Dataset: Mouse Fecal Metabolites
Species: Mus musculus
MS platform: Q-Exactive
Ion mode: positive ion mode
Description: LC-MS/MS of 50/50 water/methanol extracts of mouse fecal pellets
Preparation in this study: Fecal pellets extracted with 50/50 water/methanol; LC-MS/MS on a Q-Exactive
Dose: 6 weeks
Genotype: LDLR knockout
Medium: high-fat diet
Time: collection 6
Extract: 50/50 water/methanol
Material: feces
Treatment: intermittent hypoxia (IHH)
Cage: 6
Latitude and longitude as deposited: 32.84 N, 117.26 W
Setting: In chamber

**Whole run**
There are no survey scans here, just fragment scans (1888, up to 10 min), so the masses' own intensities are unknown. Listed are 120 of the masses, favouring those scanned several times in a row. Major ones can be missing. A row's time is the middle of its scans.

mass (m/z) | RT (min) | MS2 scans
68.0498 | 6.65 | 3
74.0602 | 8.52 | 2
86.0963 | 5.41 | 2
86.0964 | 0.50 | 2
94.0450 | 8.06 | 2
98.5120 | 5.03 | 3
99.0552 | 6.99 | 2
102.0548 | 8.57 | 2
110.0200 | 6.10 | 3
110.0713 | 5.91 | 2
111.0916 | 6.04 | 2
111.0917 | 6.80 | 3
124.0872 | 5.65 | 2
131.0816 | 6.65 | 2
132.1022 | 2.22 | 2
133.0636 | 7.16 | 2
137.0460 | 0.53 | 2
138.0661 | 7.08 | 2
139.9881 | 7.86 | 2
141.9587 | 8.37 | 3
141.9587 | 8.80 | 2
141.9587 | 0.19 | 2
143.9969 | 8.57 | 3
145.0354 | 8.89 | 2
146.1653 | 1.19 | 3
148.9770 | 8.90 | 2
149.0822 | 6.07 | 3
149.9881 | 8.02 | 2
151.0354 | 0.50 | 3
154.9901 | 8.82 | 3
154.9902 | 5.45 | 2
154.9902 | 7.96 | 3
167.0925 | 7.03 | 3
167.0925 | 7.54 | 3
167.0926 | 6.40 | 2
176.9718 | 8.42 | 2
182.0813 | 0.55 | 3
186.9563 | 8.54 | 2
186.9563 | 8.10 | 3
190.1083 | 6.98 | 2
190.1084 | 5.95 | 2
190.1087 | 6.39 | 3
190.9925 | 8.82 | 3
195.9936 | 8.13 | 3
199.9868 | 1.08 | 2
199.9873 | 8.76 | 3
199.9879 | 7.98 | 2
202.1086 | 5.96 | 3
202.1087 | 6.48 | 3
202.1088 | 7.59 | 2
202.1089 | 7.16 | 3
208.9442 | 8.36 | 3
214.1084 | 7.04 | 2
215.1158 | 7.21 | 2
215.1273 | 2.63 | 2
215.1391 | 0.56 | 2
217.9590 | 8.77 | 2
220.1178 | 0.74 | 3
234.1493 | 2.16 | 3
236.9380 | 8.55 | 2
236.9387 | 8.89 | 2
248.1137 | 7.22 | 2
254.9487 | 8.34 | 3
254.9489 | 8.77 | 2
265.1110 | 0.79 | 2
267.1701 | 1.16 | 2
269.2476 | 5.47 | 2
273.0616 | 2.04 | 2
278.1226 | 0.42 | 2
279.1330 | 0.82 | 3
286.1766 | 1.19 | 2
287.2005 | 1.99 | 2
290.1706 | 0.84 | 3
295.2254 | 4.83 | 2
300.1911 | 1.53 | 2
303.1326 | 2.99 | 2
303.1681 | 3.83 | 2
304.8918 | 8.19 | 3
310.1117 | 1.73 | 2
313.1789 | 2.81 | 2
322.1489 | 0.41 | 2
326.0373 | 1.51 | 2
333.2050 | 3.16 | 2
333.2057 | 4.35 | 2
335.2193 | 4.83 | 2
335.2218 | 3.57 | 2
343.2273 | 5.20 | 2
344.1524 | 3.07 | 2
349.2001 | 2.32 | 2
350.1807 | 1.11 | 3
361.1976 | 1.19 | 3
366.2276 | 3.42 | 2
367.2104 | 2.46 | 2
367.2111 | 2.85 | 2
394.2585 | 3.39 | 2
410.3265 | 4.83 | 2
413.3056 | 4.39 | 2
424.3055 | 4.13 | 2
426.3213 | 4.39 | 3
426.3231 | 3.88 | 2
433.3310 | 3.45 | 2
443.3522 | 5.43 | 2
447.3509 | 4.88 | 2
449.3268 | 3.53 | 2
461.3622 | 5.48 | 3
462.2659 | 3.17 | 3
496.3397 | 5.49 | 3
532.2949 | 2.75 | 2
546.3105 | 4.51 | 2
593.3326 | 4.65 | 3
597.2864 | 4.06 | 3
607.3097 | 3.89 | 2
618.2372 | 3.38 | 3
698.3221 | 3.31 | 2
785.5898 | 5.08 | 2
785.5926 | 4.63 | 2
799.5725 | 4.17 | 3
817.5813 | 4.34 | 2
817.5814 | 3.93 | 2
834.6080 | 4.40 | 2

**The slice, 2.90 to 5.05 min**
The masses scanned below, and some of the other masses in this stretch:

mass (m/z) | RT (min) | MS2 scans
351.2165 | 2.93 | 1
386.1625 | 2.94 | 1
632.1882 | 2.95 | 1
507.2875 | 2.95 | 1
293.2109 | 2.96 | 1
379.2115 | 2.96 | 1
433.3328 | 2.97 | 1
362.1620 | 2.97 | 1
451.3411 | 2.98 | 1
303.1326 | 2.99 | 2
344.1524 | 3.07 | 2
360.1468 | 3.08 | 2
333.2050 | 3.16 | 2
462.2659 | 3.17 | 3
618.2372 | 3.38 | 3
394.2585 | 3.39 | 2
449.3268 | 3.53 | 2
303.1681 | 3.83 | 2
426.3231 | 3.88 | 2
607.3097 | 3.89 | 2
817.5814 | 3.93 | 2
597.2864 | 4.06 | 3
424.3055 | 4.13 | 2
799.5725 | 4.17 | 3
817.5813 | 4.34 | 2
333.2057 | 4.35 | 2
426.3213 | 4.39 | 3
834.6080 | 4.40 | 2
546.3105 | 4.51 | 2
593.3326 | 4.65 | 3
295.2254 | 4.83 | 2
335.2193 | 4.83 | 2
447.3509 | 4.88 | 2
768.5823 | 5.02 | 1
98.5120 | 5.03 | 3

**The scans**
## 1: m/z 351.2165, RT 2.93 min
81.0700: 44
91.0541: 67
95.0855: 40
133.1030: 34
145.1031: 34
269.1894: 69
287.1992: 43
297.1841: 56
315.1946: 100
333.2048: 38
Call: C20H31O5+; most likely C20H30O5 as [M+H]+. No structure assigned. Estimated probability 0.86.
Peaks:
  81.0700 = C6H9+
  91.0541 = C7H7+
  95.0855 = C7H11+
  269.1894 = C19H25O+
  287.1992 = C19H27O2+ loss of CH2O2 + H2O
  297.1841 = C20H25O2+ loss of 3 H2O
  315.1946 = C20H27O3+ loss of 2 H2O
  333.2048 = C20H29O4+ loss of H2O

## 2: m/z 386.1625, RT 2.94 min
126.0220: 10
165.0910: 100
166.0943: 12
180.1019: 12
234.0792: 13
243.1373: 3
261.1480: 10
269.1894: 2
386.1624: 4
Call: [M+H]+ of C18H27NO6S; best candidate, uncertain: alpha-CEHC taurine, Cc1c(C)c2c(c(C)c1O)CCC(C)(CCC(=O)NCCS(=O)(=O)O)O2. Estimated probability 0.68. Class: Benzopyrans.
Structure candidates for C18H27NO6S [M+H]+, most likely first:
  0.68 alpha-CEHC taurine, Cc1c(C)c2c(c(C)c1O)CCC(C)(CCC(=O)NCCS(=O)(=O)O)O2
  0.32 something else
Peaks:
  126.0220 = C2H8NO3S+
  165.0910 = C10H13O2+
  180.1019 = C10H14NO2+
  234.0792 = C9H16NO4S+
  261.1480 = C16H21O3+
  386.1624 = precursor

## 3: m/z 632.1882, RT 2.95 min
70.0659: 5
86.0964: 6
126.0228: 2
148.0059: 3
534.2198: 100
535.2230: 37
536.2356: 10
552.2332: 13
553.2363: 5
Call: Precursor loses SO3 to 552.2332. Fragments with one fitting formula: 86.0964 C5H12N+.

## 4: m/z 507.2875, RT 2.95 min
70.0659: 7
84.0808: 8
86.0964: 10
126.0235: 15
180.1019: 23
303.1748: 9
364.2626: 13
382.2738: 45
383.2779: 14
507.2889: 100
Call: Fragments with one fitting formula: 86.0964 C5H12N+, 84.0808 C5H10N+, 70.0659 C4H8N+.

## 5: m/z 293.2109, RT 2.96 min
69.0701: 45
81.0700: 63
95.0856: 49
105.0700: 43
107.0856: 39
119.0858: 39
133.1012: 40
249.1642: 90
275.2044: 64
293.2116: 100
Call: Ion formula C18H29O3+; adduct and structure open. Estimated probability 0.99.
Peaks:
  69.0701 = C5H9+
  81.0700 = C6H9+
  95.0856 = C7H11+
  105.0700 = C8H9+
  107.0856 = C8H11+
  119.0858 = C9H11+
  133.1012 = C10H13+
  293.2116 = precursor

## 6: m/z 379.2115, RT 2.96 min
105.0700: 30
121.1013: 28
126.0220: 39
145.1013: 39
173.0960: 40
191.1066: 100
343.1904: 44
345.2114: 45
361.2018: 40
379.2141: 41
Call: Ion formula C21H31O6+; adduct and structure open. A better scan would help confirm this. Estimated probability 0.96.
Peaks:
  105.0700 = C8H9+
  121.1013 = C9H13+
  145.1013 = C11H13+
  173.0960 = C12H13O+
  191.1066 = C12H15O2+
  343.1904 = C21H27O4+ loss of 2 H2O
  361.2018 = C21H29O5+ loss of H2O
  379.2141 = precursor

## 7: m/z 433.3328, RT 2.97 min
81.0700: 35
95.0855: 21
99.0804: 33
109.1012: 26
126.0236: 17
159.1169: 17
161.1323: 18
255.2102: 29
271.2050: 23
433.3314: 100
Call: Fragments with one fitting formula: 161.1323 C12H17+, 159.1169 C12H15+, 109.1012 C8H13+, 95.0855 C7H11+, 81.0700 C6H9+.

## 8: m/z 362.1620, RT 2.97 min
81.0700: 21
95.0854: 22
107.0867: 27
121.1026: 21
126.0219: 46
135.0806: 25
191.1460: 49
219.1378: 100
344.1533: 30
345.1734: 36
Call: Tentative composition C16H28NO6S+. Estimated probability 0.55.
Peaks:
  81.0700 = C6H9+
  95.0854 = C7H11+
  126.0219 = C2H8NO3S+
  135.0806 = C9H11O+
  191.1460 = C10H23OS+
  219.1378 = C14H19O2+
  344.1533 = C16H26NO5S+ loss of H2O

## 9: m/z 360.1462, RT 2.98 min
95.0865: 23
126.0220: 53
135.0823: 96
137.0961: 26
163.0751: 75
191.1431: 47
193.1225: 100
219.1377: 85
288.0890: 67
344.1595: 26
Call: C16H26NO6S+; most likely C16H25NO6S as [M+H]+. No structure assigned. A better scan would help confirm this. Estimated probability 0.79.
Structure candidates for C16H25NO6S [M+H]+, most likely first:
  0.14 COc1cc(CCCCCCC(=O)NCCS(=O)(=O)O)ccc1O (in silico)
  0.86 something else
Peaks:
  95.0865 = C7H11+
  126.0220 = C2H8NO3S+
  137.0961 = C9H13O+
  163.0751 = C10H11O2+
  191.1431 = C13H19O+
  193.1225 = C12H17O2+
  219.1377 = C14H19O2+
  288.0890 = C12H18NO5S+ loss of C4H8O

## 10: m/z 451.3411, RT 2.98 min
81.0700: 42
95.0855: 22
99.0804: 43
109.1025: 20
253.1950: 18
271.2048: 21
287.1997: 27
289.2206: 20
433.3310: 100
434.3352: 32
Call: Precursor loses H2O to 433.3310. Fragments with one fitting formula: 95.0855 C7H11+, 81.0700 C6H9+.

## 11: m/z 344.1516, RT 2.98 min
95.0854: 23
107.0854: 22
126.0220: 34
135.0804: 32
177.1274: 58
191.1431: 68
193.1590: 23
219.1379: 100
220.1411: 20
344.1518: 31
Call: C16H26NO5S+; most likely C16H25NO5S as [M+H]+. No structure assigned. Estimated probability 0.77.
Peaks:
  95.0854 = C7H11+
  107.0854 = C8H11+
  126.0220 = C2H8NO3S+
  135.0804 = C9H11O+
  177.1274 = C12H17O+
  191.1431 = C13H19O+
  193.1590 = C13H21O+
  219.1379 = C14H19O2+
  344.1518 = precursor

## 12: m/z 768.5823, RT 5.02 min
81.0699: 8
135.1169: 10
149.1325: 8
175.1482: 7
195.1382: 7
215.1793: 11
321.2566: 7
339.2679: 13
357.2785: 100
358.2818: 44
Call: Tentatively CC(CCC(=O)OC1CCC2(C)C(CCC3C2CC(O)C2(C)C(C(C)CCC(=O)O)CCC32)C1)C1CCC2C3CCC4CC(O)CCC4(C)C3CC(O)C12C or a related isomer (C48H78O7, [M+H]+). Estimated probability 0.50. Class: Steroids and steroid derivatives. What was isolated is the M+1 isotope of that ion.

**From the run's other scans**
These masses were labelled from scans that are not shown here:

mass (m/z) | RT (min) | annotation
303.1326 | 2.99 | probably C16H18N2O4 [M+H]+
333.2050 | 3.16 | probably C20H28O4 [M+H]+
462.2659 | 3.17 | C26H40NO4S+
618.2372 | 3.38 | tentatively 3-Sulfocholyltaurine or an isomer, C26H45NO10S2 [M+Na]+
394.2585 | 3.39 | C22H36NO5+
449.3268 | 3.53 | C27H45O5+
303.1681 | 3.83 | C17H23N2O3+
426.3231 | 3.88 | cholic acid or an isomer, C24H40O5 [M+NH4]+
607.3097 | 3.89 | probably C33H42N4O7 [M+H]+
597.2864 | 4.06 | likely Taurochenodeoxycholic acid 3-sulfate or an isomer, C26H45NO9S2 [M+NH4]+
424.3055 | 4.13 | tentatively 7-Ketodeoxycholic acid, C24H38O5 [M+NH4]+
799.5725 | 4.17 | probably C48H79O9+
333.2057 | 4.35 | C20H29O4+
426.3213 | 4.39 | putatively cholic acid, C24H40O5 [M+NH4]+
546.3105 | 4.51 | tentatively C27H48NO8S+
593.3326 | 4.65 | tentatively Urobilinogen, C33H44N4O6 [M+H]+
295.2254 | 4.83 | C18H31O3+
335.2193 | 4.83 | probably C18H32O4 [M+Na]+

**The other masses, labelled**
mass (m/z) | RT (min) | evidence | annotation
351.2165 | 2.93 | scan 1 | probably C20H30O5 [M+H]+
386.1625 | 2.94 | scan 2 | tentatively alpha-CEHC taurine, C18H27NO6S [M+H]+
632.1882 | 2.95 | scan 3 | unknown
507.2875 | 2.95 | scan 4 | unknown
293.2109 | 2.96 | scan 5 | C18H29O3+
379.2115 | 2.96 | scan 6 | probably C21H31O6+
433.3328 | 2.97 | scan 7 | unknown
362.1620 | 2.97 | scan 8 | tentatively C16H28NO6S+
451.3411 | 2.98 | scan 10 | unknown
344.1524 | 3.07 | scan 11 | probably C16H25NO5S [M+H]+
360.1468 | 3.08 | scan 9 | probably C16H25NO6S [M+H]+
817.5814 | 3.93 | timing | probably [2M+H]+ of the molecule that gives 426.3231 (cholic acid or an isomer)
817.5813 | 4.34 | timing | probably [2M+H]+ of the molecule that gives 426.3213 (putatively cholic acid)
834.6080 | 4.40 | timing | probably [2M+NH4]+ of the molecule that gives 426.3213 (putatively cholic acid)
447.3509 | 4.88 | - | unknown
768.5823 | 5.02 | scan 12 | perhaps an isotope peak of C48H79O7+
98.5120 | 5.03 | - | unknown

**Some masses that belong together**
- At 3.88 min, 2 masses probably come from one molecule, cholic acid or an isomer (C24H40O5): 426.3231 [M+NH4]+ and 817.5814 [2M+H]+.
- At 4.39 min, 3 masses probably come from one molecule, putatively cholic acid (C24H40O5): 426.3213 [M+NH4]+, 817.5813 [2M+H]+ and 834.6080 [2M+NH4]+.